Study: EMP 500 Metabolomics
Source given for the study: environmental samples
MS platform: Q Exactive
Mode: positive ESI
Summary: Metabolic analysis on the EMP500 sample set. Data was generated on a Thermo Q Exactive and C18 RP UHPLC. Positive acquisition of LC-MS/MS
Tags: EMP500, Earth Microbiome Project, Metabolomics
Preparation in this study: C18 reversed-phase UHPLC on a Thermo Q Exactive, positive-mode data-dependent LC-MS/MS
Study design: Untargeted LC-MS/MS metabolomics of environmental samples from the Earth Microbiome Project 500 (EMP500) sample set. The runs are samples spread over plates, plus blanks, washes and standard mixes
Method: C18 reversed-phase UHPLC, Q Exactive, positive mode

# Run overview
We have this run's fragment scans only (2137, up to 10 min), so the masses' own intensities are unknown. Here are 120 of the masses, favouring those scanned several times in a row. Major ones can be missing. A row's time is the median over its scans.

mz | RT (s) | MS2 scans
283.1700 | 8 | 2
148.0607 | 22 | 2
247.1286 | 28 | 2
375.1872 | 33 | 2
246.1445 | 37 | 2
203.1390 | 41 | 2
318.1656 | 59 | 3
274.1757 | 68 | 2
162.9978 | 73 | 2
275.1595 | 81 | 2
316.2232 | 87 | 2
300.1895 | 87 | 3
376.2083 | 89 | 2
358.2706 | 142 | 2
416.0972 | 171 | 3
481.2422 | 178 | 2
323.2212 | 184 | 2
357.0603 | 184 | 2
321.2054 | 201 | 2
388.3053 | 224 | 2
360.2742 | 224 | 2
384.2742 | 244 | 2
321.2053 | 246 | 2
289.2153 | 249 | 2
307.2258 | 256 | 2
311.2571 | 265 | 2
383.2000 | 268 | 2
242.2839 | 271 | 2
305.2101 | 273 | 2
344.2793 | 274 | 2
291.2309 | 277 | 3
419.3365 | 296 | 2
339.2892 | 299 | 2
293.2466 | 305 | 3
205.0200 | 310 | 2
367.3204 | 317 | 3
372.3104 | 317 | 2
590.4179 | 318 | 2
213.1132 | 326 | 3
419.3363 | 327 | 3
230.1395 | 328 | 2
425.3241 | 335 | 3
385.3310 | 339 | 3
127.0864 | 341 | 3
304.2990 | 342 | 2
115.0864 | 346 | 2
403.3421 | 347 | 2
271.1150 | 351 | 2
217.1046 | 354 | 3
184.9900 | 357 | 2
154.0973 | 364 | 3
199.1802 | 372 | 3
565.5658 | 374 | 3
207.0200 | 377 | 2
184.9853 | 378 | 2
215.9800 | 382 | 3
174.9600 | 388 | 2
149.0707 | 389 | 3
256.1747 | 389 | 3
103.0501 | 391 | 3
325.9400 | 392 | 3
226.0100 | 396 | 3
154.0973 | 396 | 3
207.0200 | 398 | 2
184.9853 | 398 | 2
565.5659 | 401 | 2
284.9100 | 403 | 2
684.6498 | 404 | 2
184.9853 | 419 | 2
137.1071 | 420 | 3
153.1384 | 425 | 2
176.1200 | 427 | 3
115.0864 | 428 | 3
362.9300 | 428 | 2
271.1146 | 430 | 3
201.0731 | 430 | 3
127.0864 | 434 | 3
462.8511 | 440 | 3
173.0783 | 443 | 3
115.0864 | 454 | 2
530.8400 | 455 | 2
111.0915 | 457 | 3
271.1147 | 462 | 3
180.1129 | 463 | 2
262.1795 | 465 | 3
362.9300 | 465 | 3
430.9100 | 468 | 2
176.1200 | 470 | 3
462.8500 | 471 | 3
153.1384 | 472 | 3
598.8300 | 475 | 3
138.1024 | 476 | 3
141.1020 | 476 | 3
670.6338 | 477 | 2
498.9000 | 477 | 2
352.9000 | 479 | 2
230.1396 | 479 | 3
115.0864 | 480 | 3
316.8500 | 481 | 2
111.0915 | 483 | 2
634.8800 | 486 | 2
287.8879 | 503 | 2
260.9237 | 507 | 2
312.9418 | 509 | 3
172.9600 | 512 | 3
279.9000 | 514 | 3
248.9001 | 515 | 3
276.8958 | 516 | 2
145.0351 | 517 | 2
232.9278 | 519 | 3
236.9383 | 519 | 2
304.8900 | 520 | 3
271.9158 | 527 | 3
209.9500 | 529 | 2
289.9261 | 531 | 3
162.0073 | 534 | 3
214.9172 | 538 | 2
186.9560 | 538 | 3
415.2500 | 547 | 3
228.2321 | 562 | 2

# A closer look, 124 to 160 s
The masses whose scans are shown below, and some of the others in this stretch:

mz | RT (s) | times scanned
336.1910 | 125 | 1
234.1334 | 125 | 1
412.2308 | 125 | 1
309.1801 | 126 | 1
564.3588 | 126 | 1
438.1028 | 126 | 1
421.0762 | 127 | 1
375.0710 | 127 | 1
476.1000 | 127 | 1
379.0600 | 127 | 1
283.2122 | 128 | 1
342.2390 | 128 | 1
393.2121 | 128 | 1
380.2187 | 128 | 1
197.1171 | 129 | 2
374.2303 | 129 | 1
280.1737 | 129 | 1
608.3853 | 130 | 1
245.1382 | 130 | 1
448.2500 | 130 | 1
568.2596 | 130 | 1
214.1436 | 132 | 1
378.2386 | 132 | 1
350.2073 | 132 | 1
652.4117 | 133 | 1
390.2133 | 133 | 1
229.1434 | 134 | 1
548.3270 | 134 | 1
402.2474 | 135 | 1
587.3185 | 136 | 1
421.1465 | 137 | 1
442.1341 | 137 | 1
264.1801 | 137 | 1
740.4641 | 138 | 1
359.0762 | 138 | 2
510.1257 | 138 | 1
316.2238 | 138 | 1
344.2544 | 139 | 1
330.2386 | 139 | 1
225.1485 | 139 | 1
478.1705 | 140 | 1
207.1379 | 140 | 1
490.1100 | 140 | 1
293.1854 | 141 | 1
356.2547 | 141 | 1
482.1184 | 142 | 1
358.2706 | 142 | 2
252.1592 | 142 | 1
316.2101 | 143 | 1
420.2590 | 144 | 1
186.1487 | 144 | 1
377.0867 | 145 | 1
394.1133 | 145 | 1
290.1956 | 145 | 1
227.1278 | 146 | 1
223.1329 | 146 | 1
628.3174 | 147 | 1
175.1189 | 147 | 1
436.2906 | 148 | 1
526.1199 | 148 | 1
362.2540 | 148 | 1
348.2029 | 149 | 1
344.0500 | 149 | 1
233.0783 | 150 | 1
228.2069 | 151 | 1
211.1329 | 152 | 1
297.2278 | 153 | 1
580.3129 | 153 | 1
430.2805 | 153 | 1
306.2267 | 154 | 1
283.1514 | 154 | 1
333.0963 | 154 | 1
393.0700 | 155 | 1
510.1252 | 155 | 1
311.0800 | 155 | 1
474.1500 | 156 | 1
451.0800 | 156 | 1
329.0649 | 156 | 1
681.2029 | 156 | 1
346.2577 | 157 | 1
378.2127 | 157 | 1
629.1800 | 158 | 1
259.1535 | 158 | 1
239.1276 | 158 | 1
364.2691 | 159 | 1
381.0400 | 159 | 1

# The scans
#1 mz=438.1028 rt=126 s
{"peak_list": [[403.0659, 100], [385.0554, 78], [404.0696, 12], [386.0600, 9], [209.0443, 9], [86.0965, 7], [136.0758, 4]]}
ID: Tentative composition C19H20NO11+. Another ion of the same compound would help confirm this. Estimated probability 0.84.
Peaks: m/z 403.0659 C19H15O10+ (loss of H2O + NH3) | m/z 385.0554 C19H13O9+ (loss of 2 H2O + NH3) | m/z 209.0443 C10H9O5+

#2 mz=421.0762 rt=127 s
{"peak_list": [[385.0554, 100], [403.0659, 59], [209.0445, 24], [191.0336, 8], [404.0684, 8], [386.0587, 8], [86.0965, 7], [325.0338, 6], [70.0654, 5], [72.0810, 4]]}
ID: Likely formula C19H16O11 ([M+H]+, ion C19H17O11+). Estimated probability 0.87.
Peaks: m/z 403.0659 C19H15O10+ (loss of H2O) | m/z 385.0554 C19H13O9+ (loss of 2 H2O) | m/z 325.0338 C17H9O7+ | m/z 209.0445 C10H9O5+ | m/z 191.0336 C10H7O4+

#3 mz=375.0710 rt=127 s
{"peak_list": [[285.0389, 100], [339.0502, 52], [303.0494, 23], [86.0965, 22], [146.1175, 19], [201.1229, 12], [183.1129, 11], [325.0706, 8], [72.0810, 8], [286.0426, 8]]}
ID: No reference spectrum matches. No formula scored well. Mass differences fit 2 H2O to 339.0502. Low-mass fragments fit 86.0965 C5H12N+, 72.0810 C4H10N+. Commonly read as 86.0965 (leucine or isoleucine immonium), though other structures fit.

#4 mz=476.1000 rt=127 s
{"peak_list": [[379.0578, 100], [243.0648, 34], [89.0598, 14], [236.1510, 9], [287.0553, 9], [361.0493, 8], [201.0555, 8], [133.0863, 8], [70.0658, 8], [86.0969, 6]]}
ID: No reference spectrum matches. No formula scored well. Low-mass fragments fit 133.0863 C6H13O3+, 89.0598 C4H9O2+, 86.0969 C5H12N+, 70.0658 C4H8N+.

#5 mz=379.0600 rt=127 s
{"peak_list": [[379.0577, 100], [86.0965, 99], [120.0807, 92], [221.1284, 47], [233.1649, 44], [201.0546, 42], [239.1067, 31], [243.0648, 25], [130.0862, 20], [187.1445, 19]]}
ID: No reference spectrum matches. Ranked ion formulas (unconfirmed): C18H17Cl2N2O3+ 0.08. Low-mass fragments fit 120.0807 C8H10N+, 86.0965 C5H12N+. Commonly read as 120.0807 (phenylalanine immonium), 86.0965 (leucine or isoleucine immonium), though other structures fit.

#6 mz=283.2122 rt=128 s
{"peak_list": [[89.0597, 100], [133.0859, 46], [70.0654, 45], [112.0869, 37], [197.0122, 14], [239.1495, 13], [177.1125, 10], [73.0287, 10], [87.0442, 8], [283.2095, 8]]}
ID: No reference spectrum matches. No formula scored well. Low-mass fragments fit 73.0287 C3H5O2+, 70.0654 C4H8N+. Commonly read as 70.0654 (proline immonium), though other structures fit.

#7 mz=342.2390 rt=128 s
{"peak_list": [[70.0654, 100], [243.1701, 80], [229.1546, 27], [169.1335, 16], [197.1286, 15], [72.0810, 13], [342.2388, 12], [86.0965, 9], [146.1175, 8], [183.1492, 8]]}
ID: Likely formula C17H31N3O4 ([M+H]+, ion C17H32N3O4+). Estimated probability 0.99.
Peaks: m/z 342.2388 C17H32N3O4+ precursor | m/z 243.1701 C12H23N2O3+ (loss of C5H9NO) | m/z 229.1546 C11H21N2O3+ (loss of C6H11NO) | m/z 197.1286 C10H17N2O2+ (loss of C7H15NO2) | m/z 183.1492 C10H19N2O+ (loss of C7H13NO3) | m/z 169.1335 C9H17N2O+ (loss of C8H15NO3) | m/z 146.1175 C7H16NO2+ (loss of C10H16N2O2) | m/z 86.0965 C5H12N+ | m/z 72.0810 C4H10N+ | m/z 70.0654 C4H8N+

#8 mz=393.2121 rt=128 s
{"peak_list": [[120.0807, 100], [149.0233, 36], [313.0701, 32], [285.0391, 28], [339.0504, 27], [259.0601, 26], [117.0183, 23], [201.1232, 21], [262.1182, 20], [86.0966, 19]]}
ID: Tentative composition C19H29N4O5+. Estimated probability 0.59.
Peaks: m/z 262.1182 C13H16N3O3+ (loss of C6H13NO2) | m/z 201.1232 C9H17N2O3+ (loss of C10H12N2O2) | m/z 149.0233 C8H5O3+ | m/z 120.0807 C8H10N+ | m/z 117.0183 C4H5O4+ | m/z 86.0966 C5H12N+
Structure candidates for C19H28N4O5 [M+H]+, most likely first: Phe-Asn-Ile, CCC(C)C(NC(=O)C(CC(N)=O)NC(=O)C(N)Cc1ccccc1)C(=O)O 0.09 | Phe-Asn-Leu, CC(C)CC(NC(=O)C(CC(N)=O)NC(=O)C(N)Cc1ccccc1)C(=O)O 0.05 | something else 0.86

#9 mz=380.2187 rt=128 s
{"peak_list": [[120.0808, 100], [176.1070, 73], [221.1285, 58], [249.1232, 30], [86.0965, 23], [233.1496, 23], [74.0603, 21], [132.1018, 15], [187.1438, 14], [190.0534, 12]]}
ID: [M+H]+ of C19H29N3O5; a weak lead is Phe-Leu-Thr, CC(C)CC(NC(=O)C(N)Cc1ccccc1)C(=O)NC(C(=O)O)C(C)O or something close to it. Estimated probability 0.52.
Peaks: m/z 249.1232 C13H17N2O3+ (loss of C6H13NO2) | m/z 233.1496 C10H21N2O4+ (loss of C9H9NO) | m/z 221.1285 C12H17N2O2+ (loss of C7H13NO3) | m/z 187.1438 C9H19N2O2+ (loss of C10H11NO3) | m/z 176.1070 C11H14NO+ | m/z 132.1018 C6H14NO2+ | m/z 120.0808 C8H10N+ | m/z 86.0965 C5H12N+ | m/z 74.0603 C3H8NO+

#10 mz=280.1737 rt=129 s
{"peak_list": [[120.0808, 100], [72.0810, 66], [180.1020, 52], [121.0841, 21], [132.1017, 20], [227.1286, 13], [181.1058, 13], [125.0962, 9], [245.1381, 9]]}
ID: Tentative composition C15H23N2O3+. What was isolated is the M+1 isotope of that ion. Estimated probability 0.70.

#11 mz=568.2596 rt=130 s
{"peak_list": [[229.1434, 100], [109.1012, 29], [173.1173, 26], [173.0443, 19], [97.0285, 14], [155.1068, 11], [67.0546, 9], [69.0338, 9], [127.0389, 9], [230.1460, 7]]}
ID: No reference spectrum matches. Ranked ion formulas (unconfirmed): C24H42NO14+ 0.37. Low-mass fragments fit 155.1068 C9H15O2+, 109.1012 C8H13+, 69.0338 C4H5O+, 67.0546 C5H7+.

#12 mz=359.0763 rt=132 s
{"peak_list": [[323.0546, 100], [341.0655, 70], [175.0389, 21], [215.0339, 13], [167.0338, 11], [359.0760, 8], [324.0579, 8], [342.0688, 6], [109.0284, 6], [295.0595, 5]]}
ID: Likely formula C18H14O8 ([M+H]+, ion C18H15O8+). Estimated probability 0.93.
Peaks: m/z 359.0760 C18H15O8+ precursor | m/z 341.0655 C18H13O7+ (loss of H2O) | m/z 323.0546 C18H11O6+ (loss of 2 H2O) | m/z 295.0595 C17H11O5+ (loss of CH2O2 + H2O) | m/z 215.0339 C12H7O4+ (loss of C6H8O4) | m/z 175.0389 C10H7O3+ (loss of C8H8O5) | m/z 167.0338 C8H7O4+ (loss of C10H8O4) | m/z 109.0284 C6H5O2+

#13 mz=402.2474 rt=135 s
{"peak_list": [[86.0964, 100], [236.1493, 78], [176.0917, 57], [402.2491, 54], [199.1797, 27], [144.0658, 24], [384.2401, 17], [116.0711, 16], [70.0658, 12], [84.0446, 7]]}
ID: Tentative composition C20H36NO7+. Estimated probability 0.61.
Peaks: m/z 402.2491 C20H36NO7+ precursor | m/z 384.2401 C20H34NO6+ (loss of H2O) | m/z 236.1493 C10H22NO5+ (loss of C10H14O2) | m/z 176.0917 C7H14NO4+ | m/z 144.0658 C6H10NO3+ | m/z 116.0711 C5H10NO2+ | m/z 86.0964 C5H12N+ | m/z 84.0446 C4H6NO+ | m/z 70.0658 C4H8N+

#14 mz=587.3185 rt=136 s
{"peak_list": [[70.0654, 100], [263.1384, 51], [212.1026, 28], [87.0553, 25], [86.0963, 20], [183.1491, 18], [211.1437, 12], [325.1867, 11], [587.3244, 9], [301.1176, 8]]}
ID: Likely formula C29H42N6O7 ([M+H]+, ion C29H43N6O7+). Estimated probability 0.99. Class: Peptidomimetics.
Peaks: m/z 587.3244 C29H43N6O7+ precursor | m/z 325.1867 C15H25N4O4+ | m/z 301.1176 C16H17N2O4+ | m/z 263.1384 C14H19N2O3+ | m/z 212.1026 C9H14N3O3+ | m/z 211.1437 C11H19N2O2+ | m/z 183.1491 C10H19N2O+ | m/z 87.0553 C3H7N2O+ | m/z 86.0963 C5H12N+ | m/z 70.0654 C4H8N+

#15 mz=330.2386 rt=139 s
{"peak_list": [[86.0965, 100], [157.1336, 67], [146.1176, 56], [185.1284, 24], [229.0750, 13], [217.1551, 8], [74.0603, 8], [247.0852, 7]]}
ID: Likely formula C16H31N3O4 ([M+H]+, ion C16H32N3O4+). Estimated probability 0.98. Class: Polypeptides.
Peaks: m/z 217.1551 C10H21N2O3+ (loss of C6H11NO) | m/z 185.1284 C9H17N2O2+ (loss of C7H15NO2) | m/z 157.1336 C8H17N2O+ (loss of C8H15NO3) | m/z 146.1176 C7H16NO2+ (loss of C9H16N2O2) | m/z 86.0965 C5H12N+ | m/z 74.0603 C3H8NO+

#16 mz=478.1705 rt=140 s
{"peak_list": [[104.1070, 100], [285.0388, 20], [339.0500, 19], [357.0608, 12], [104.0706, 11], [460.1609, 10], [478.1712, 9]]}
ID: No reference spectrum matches. No formula scored well. Mass differences fit H2O to 460.1609. Low-mass fragments fit 104.1070 C5H14NO+, 104.0706 C4H10NO2+. Commonly read as 104.1070 (choline), though other structures fit.

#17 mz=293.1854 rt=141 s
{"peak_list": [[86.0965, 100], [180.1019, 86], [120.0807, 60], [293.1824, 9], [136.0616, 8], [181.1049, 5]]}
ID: Likely COC(=O)C(Cc1ccccc1)NC(=O)C(N)CC(C)C or a close isomer (C16H24N2O3, [M+H]+). Estimated probability 0.70. Class: Carboxylic acids and derivatives.
Peaks: m/z 180.1019 C10H14NO2+ (loss of C6H11NO) | m/z 120.0807 C8H10N+ (loss of C8H15NO3) | m/z 86.0965 C5H12N+

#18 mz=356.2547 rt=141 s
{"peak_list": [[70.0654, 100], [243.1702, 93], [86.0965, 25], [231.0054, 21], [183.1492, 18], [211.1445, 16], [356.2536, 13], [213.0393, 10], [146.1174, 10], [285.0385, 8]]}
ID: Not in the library, but it fragments like diprotin A (CCC(C)C(N)C(=O)N1CCCC1C(=O)NC(C(=O)O)C(C)CC) offset by +14.0157 = +CH2. Likely C18H33N3O4, observed as [M+H]+. Probably one more CH2 (methylated form or homolog); the site is not known. The formula is firmer than the structure.
Peaks: m/z 356.2536 C18H34N3O4+ precursor | m/z 243.1702 C12H23N2O3+ (loss of C6H11NO) | m/z 211.1445 C11H19N2O2+ (loss of C7H15NO2) | m/z 183.1492 C10H19N2O+ (loss of C8H15NO3) | m/z 146.1174 C7H16NO2+ | m/z 86.0965 C5H12N+ | m/z 70.0654 C4H8N+

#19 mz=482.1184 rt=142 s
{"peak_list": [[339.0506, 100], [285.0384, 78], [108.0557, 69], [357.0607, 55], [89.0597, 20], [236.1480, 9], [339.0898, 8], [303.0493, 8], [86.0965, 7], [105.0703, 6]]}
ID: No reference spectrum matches. No formula scored well. Low-mass fragments fit 105.0703 C8H9+, 89.0597 C4H9O2+, 86.0965 C5H12N+. Commonly read as 89.0597 (polyethylene glycol unit), though other structures fit.

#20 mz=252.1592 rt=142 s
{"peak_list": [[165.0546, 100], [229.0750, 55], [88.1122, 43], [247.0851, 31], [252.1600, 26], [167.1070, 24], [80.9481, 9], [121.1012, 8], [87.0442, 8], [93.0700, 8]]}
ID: Tentative composition C14H22NO3+. Estimated probability 0.79.
Peaks: m/z 252.1600 C14H22NO3+ precursor | m/z 167.1070 C10H15O2+ (loss of C4H7NO) | m/z 165.0546 C9H9O3+ (loss of C5H13N) | m/z 121.1012 C9H13+ (loss of C5H9NO3) | m/z 93.0700 C7H9+ (loss of C7H13NO3) | m/z 88.1122 C5H14N+ (loss of C9H8O3) | m/z 87.0442 C4H7O2+ (loss of C10H15NO)

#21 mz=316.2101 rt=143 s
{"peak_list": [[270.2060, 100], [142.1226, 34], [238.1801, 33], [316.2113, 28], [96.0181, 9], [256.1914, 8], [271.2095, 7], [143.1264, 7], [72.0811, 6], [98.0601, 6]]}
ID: Likely formula C16H29NO5 ([M+H]+, ion C16H30NO5+). Estimated probability 0.89.
Peaks: m/z 316.2113 C16H30NO5+ precursor | m/z 270.2060 C15H28NO3+ (loss of CH2O2) | m/z 256.1914 C14H26NO3+ (loss of C2H4O2) | m/z 238.1801 C14H24NO2+ (loss of C2H6O3) | m/z 142.1226 C8H16NO+ (loss of C8H14O4) | m/z 98.0601 C5H8NO+ | m/z 72.0811 C4H10N+

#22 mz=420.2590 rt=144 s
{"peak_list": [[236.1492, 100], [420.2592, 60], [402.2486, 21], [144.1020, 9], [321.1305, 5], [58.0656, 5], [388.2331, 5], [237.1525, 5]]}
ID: Tentative composition C20H38NO8+. Estimated probability 0.58.
Peaks: m/z 420.2592 C20H38NO8+ precursor | m/z 402.2486 C20H36NO7+ (loss of H2O) | m/z 388.2331 C19H34NO7+ (loss of CH4O) | m/z 236.1492 C10H22NO5+ (loss of C10H16O3) | m/z 144.1020 C7H14NO2+ | m/z 58.0656 C3H8N+

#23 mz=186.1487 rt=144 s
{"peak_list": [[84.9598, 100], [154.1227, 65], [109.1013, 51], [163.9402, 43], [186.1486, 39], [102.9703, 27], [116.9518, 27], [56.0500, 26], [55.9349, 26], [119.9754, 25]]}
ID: Likely formula C10H19NO2 ([M+H]+, ion C10H20NO2+). Some main peaks are unassigned, so the spectrum may be mixed.

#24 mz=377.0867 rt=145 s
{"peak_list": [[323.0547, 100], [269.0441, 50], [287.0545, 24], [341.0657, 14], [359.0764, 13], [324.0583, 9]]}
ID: Tentatively Conprotocetraric acid, Cc1cc(O)c(CO)c2c1C(=O)Oc1c(CO)c(O)c(C(=O)O)c(C)c1O2 (C18H16O9, [M+H]+). Estimated probability 0.69. Class: Depsides and depsidones.
Peaks: m/z 359.0764 C18H15O8+ (loss of H2O) | m/z 341.0657 C18H13O7+ (loss of 2 H2O) | m/z 323.0547 C18H11O6+ (loss of 3 H2O) | m/z 287.0545 C15H11O6+ (loss of C3H6O3) | m/z 269.0441 C15H9O5+ (loss of C3H8O4)
Structure candidates for C18H16O9 [M+H]+, most likely first: Conprotocetraric acid, Cc1cc(O)c(CO)c2c1C(=O)Oc1c(CO)c(O)c(C(=O)O)c(C)c1O2 0.69 | something else 0.31

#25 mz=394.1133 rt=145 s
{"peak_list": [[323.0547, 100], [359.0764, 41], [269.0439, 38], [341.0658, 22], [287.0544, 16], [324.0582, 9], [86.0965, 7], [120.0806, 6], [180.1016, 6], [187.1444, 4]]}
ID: Appears at about the same time as scan 24, and together they fit one molecule, C18H16O9, as [M+H]+ there and [M+NH4]+ here. Tentatively Conprotocetraric acid, Cc1cc(O)c(CO)c2c1C(=O)Oc1c(CO)c(O)c(C(=O)O)c(C)c1O2 (C18H16O9, [M+NH4]+). Estimated probability 0.52. Class: Depsides and depsidones.
Peaks: m/z 359.0764 C18H15O8+ (loss of H2O + NH3) | m/z 341.0658 C18H13O7+ (loss of 2 H2O + NH3) | m/z 323.0547 C18H11O6+ | m/z 287.0544 C15H11O6+ (loss of C3H9NO3) | m/z 269.0439 C15H9O5+ | m/z 180.1016 C10H14NO2+
Structure candidates for C18H16O9 [M+NH4]+, most likely first: Conprotocetraric acid, Cc1cc(O)c(CO)c2c1C(=O)Oc1c(CO)c(O)c(C(=O)O)c(C)c1O2 0.52 | something else 0.48

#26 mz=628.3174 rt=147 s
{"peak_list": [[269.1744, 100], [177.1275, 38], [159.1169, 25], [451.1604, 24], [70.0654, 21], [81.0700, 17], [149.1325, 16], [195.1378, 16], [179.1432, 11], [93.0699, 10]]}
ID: Composition C27H50NO15+; not identified further. Estimated probability 0.99.
Peaks: m/z 269.1744 C15H25O4+ | m/z 195.1378 C12H19O2+ | m/z 179.1432 C12H19O+ | m/z 177.1275 C12H17O+ | m/z 159.1169 C12H15+ | m/z 149.1325 C11H17+ | m/z 93.0699 C7H9+ | m/z 81.0700 C6H9+

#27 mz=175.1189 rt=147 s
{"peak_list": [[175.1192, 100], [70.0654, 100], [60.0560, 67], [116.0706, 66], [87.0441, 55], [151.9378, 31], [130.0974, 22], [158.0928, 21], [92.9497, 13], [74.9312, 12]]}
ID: Likely formula C6H14N4O2 ([M+H]+, ion C6H15N4O2+). Estimated probability 0.98.
Peaks: m/z 175.1192 C6H15N4O2+ precursor | m/z 158.0928 C6H12N3O2+ (loss of NH3) | m/z 130.0974 C5H12N3O+ (loss of CH3NO) | m/z 116.0706 C5H10NO2+ (loss of CH5N3) | m/z 87.0441 C4H7O2+ (loss of C2H8N4) | m/z 70.0654 C4H8N+ (loss of C2H7N3O2)
Structure candidates for C6H14N4O2 [M+H]+, most likely first: Arginine, NC(N)=NCCCC(N)C(=O)O 0.19 | something else 0.81

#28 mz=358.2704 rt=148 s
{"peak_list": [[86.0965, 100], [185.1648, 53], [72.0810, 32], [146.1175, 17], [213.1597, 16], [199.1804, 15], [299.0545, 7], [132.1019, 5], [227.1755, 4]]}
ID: Likely formula C18H35N3O4 ([M+H]+, ion C18H36N3O4+). Estimated probability 0.98. Class: Polypeptides.
Peaks: m/z 227.1755 C12H23N2O2+ (loss of C6H13NO2) | m/z 213.1597 C11H21N2O2+ (loss of C7H15NO2) | m/z 199.1804 C11H23N2O+ (loss of C7H13NO3) | m/z 185.1648 C10H21N2O+ (loss of C8H15NO3) | m/z 146.1175 C7H16NO2+ | m/z 132.1019 C6H14NO2+ | m/z 86.0965 C5H12N+ | m/z 72.0810 C4H10N+

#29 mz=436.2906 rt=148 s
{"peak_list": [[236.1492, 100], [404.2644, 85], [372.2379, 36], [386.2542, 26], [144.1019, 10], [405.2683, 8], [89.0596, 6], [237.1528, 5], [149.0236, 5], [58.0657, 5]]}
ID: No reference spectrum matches. Ranked ion formulas (unconfirmed): C21H42NO8+ 0.54. Assuming C21H42NO8+: assigned ions: 404.2644 C20H38NO7+, 386.2542 C20H36NO6+, 372.2379 C19H34NO6+, 236.1492 C10H22NO5+, 149.0236 C8H5O3+, 89.0596 C4H9O2+. Mass differences fit CH4O to 404.2644.

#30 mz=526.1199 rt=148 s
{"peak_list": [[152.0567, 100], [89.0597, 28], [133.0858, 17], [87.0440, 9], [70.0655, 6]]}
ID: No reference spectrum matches. No formula scored well. Low-mass fragments fit 89.0597 C4H9O2+, 87.0440 C4H7O2+, 70.0655 C4H8N+. Commonly read as 89.0597 (polyethylene glycol unit), though other structures fit.

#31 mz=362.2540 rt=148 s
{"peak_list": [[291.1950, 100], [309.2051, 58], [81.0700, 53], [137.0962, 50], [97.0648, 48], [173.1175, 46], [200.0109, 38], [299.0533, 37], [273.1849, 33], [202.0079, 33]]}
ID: Likely formula C18H32O6 ([M+NH4]+, ion C18H36NO6+). Estimated probability 0.96.
Peaks: m/z 309.2051 C18H29O4+ (loss of 2 H2O + NH3) | m/z 291.1950 C18H27O3+ | m/z 273.1849 C18H25O2+ | m/z 173.1175 C9H17O3+ (loss of C9H19NO3) | m/z 137.0962 C9H13O+ | m/z 97.0648 C6H9O+ | m/z 81.0700 C6H9+
Structure candidates for C18H32O6 [M+NH4]+, most likely first: delta14-10-PhytoF, CCC(O)C=CC1OC(C(O)CCCCCCCC(=O)O)CC1O 0.13 | delta14-9-PhytoF, CCC(O)C=CC(O)C1CC(O)C(CCCCCCCC(=O)O)O1 0.09 | delta10-13-PhytoF, CCC1OC(C(O)C=CC(O)CCCCCCCC(=O)O)CC1O 0.04 | FA 18:2+4O, CCC(O)C1CC(O)C(C=CC(O)CCCCCCCC(=O)O)O1 0.04 | something else 0.70

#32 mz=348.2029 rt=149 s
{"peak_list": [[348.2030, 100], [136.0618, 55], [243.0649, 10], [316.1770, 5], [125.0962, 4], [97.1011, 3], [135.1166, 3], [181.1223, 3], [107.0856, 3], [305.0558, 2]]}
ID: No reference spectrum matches. No formula scored well. Low-mass fragments fit 135.1166 C10H15+, 97.1011 C7H13+.

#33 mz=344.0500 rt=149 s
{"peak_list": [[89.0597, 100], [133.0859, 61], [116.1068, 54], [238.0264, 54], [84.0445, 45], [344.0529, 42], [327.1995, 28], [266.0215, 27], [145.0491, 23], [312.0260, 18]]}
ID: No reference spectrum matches. Ranked ion formulas (unconfirmed): C11H16NNaO8P+ 0.35. Low-mass fragments fit 89.0597 C4H9O2+, 84.0445 C4H6NO+. Commonly read as 89.0597 (polyethylene glycol unit), 84.0445 (glutamate or glutamine fragment), though other structures fit.

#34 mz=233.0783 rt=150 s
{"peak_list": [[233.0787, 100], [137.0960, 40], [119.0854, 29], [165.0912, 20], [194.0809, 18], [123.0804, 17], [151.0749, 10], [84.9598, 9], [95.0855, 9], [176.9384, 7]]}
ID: Likely formula C11H14O4 ([M+Na]+, ion C11H14NaO4+). This scan alone may not settle the call. Estimated probability 0.87.
Peaks: m/z 233.0787 C11H14NaO4+ precursor | m/z 165.0912 C10H13O2+ (loss of CHNaO2) | m/z 151.0749 C9H11O2+ (loss of C2H3NaO2) | m/z 137.0960 C9H13O+ (loss of C2HNaO3) | m/z 123.0804 C8H11O+ (loss of C3H3NaO3) | m/z 119.0854 C9H11+ (loss of C2H3NaO4) | m/z 95.0855 C7H11+ (loss of C4H3NaO4)

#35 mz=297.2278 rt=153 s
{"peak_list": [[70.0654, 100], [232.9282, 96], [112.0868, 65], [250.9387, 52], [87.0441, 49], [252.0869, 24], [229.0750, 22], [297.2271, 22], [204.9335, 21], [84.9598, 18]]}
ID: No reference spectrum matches. No formula scored well. Low-mass fragments fit 87.0441 C4H7O2+, 70.0654 C4H8N+. Commonly read as 70.0654 (proline immonium), though other structures fit.

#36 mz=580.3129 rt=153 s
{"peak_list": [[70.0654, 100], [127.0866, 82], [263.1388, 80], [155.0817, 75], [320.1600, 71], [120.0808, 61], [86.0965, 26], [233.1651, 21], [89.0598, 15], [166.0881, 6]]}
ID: Likely formula C31H41N5O6 ([M+H]+, ion C31H42N5O6+). Estimated probability 0.80.
Peaks: m/z 320.1600 C16H22N3O4+ | m/z 263.1388 C14H19N2O3+ | m/z 233.1651 C14H21N2O+ | m/z 155.0817 C7H11N2O2+ | m/z 127.0866 C6H11N2O+ | m/z 120.0808 C8H10N+ | m/z 86.0965 C5H12N+ | m/z 70.0654 C4H8N+
Structure candidates for C31H41N5O6 [M+H]+, most likely first: CC(C)CC(NC(=O)C(N)Cc1ccccc1)C(=O)NCC(=O)N1CCCC1C(=O)NC(Cc1ccccc1)C(=O)O 0.21 | CC(C)CC(NC(=O)C1CCCN1C(=O)CN)C(=O)NC(Cc1ccccc1)C(=O)NC(Cc1ccccc1)C(=O)O (in silico) 0.08 | something else 0.71

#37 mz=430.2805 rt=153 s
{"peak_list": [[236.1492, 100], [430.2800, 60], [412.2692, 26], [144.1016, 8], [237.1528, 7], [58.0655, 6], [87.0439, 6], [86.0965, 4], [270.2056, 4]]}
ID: Likely formula C22H39NO7 ([M+H]+, ion C22H40NO7+). Estimated probability 0.73.
Peaks: m/z 430.2800 C22H40NO7+ precursor | m/z 412.2692 C22H38NO6+ (loss of H2O) | m/z 270.2056 C15H28NO3+ (loss of C7H12O4) | m/z 236.1492 C10H22NO5+ (loss of C12H18O2) | m/z 144.1016 C7H14NO2+ | m/z 87.0439 C4H7O2+ | m/z 86.0965 C5H12N+ | m/z 58.0655 C3H8N+

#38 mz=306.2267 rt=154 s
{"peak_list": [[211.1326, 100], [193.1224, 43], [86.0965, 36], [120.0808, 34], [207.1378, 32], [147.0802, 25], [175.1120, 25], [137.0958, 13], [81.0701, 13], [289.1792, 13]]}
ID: Tentative composition C15H32NO5+. This scan alone may not settle the call. Estimated probability 0.74.
Peaks: m/z 211.1326 C12H19O3+ | m/z 207.1378 C13H19O2+ | m/z 193.1224 C12H17O2+ | m/z 175.1120 C12H15O+ | m/z 147.0802 C10H11O+ | m/z 137.0958 C9H13O+ | m/z 81.0701 C6H9+

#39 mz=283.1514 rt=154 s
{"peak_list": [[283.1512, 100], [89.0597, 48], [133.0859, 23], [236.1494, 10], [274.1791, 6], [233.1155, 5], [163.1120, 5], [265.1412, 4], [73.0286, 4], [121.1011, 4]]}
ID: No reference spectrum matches. No formula scored well. Low-mass fragments fit 121.1011 C9H13+, 89.0597 C4H9O2+, 73.0286 C3H5O2+. Commonly read as 89.0597 (polyethylene glycol unit), though other structures fit.

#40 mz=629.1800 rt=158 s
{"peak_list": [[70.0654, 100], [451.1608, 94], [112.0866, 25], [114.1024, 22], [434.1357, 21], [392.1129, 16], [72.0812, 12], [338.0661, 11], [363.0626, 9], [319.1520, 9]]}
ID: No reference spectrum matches. No formula scored well. Low-mass fragments fit 112.0866 C5H10N3+, 72.0812 C4H10N+, 70.0654 C4H8N+. Commonly read as 70.0654 (proline immonium), though other structures fit.

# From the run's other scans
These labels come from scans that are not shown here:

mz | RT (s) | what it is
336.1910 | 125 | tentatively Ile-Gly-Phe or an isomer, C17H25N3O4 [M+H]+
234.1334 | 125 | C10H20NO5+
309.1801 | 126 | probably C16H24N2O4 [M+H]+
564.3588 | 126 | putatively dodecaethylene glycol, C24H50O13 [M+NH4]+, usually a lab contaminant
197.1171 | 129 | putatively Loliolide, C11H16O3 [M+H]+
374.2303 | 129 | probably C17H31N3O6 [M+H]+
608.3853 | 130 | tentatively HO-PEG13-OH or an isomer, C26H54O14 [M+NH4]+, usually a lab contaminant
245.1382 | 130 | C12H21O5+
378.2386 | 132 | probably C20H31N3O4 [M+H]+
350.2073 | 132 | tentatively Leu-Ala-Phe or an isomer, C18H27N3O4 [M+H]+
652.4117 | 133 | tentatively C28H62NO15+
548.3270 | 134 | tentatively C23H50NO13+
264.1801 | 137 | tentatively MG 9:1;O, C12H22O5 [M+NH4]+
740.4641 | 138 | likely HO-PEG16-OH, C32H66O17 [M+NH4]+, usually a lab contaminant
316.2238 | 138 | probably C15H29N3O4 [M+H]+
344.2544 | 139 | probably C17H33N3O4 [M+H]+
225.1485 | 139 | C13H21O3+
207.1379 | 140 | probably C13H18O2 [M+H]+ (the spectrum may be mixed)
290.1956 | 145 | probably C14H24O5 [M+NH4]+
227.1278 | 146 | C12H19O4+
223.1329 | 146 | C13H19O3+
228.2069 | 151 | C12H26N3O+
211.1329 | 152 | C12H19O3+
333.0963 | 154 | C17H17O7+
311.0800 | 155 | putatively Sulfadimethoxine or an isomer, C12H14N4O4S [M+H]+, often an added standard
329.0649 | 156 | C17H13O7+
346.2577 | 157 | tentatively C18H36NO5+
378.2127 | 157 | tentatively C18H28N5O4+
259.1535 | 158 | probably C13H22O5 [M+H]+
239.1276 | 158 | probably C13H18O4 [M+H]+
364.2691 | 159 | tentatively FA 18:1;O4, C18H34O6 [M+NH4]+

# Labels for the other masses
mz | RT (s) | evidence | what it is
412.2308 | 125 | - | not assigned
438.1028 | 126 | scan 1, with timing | probably [M+NH4]+ of the molecule that gives 421.0762 (C19H16O11)
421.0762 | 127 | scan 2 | probably C19H16O11 [M+H]+
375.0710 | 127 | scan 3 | not assigned
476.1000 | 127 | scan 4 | not assigned
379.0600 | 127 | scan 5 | not assigned
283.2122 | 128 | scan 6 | not assigned
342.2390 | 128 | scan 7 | probably C17H31N3O4 [M+H]+
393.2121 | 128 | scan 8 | tentatively C19H29N4O5+
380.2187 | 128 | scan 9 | tentatively Phe-Leu-Thr or an isomer, C19H29N3O5 [M+H]+
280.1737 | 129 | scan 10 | perhaps an isotope peak of C15H23N2O3+
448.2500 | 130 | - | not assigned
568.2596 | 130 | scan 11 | not assigned
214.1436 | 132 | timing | probably [M+NH4]+ of the molecule that gives 197.1171 (putatively Loliolide)
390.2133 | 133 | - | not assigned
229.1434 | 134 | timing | probably [M+H-H2O]+ of the molecule that gives 264.1801 (tentatively MG 9:1;O)
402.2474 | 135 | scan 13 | tentatively C20H36NO7+
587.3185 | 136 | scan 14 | probably C29H42N6O7 [M+H]+
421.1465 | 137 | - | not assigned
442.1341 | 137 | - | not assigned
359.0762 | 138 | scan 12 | probably C18H14O8 [M+H]+
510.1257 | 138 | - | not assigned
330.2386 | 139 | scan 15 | probably C16H31N3O4 [M+H]+
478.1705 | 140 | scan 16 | not assigned
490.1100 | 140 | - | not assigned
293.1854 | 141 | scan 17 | likely COC(=O)C(Cc1ccccc1)NC(=O)C(N)CC(C)C or an isomer, C16H24N2O3 [M+H]+
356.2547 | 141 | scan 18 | probably C18H33N3O4 [M+H]+
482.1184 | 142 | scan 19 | not assigned
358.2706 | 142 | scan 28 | probably C18H35N3O4 [M+H]+
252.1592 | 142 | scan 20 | tentatively C14H22NO3+
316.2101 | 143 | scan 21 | probably C16H29NO5 [M+H]+
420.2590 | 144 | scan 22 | tentatively C20H38NO8+
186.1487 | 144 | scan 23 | probably C10H19NO2 [M+H]+ (the spectrum may be mixed)
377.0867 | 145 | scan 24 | tentatively Conprotocetraric acid, C18H16O9 [M+H]+
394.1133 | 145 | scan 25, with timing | probably [M+NH4]+ of the molecule that gives 377.0867 (tentatively Conprotocetraric acid)
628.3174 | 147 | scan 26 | C27H50NO15+
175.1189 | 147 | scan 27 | probably C6H14N4O2 [M+H]+
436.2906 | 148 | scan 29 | not assigned
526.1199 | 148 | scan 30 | not assigned
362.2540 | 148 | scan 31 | probably C18H32O6 [M+NH4]+
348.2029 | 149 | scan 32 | not assigned
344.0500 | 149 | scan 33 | not assigned
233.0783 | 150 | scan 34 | probably C11H14O4 [M+Na]+
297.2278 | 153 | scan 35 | not assigned
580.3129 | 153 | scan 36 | probably C31H41N5O6 [M+H]+
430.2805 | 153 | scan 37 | probably C22H39NO7 [M+H]+
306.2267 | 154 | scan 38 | tentatively C15H32NO5+
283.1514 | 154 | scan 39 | not assigned
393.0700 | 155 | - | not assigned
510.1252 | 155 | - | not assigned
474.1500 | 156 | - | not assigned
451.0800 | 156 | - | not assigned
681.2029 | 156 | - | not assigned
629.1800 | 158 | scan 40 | not assigned
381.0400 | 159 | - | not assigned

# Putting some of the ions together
- At 127 s, 2 masses probably come from one molecule, C19H16O11: 421.0762 [M+H]+ and 438.1028 [M+NH4]+.
- At 129 s, 2 masses probably come from one molecule, putatively Loliolide (C11H16O3): 197.1171 [M+H]+ and 214.1436 [M+NH4]+.
- At 137 s, 2 masses probably come from one molecule, tentatively MG 9:1;O (C12H22O5): 264.1801 [M+NH4]+ and 229.1434 [M+H-H2O]+.
- At 145 s, 2 masses probably come from one molecule, tentatively Conprotocetraric acid (C18H16O9): 377.0867 [M+H]+ and 394.1133 [M+NH4]+.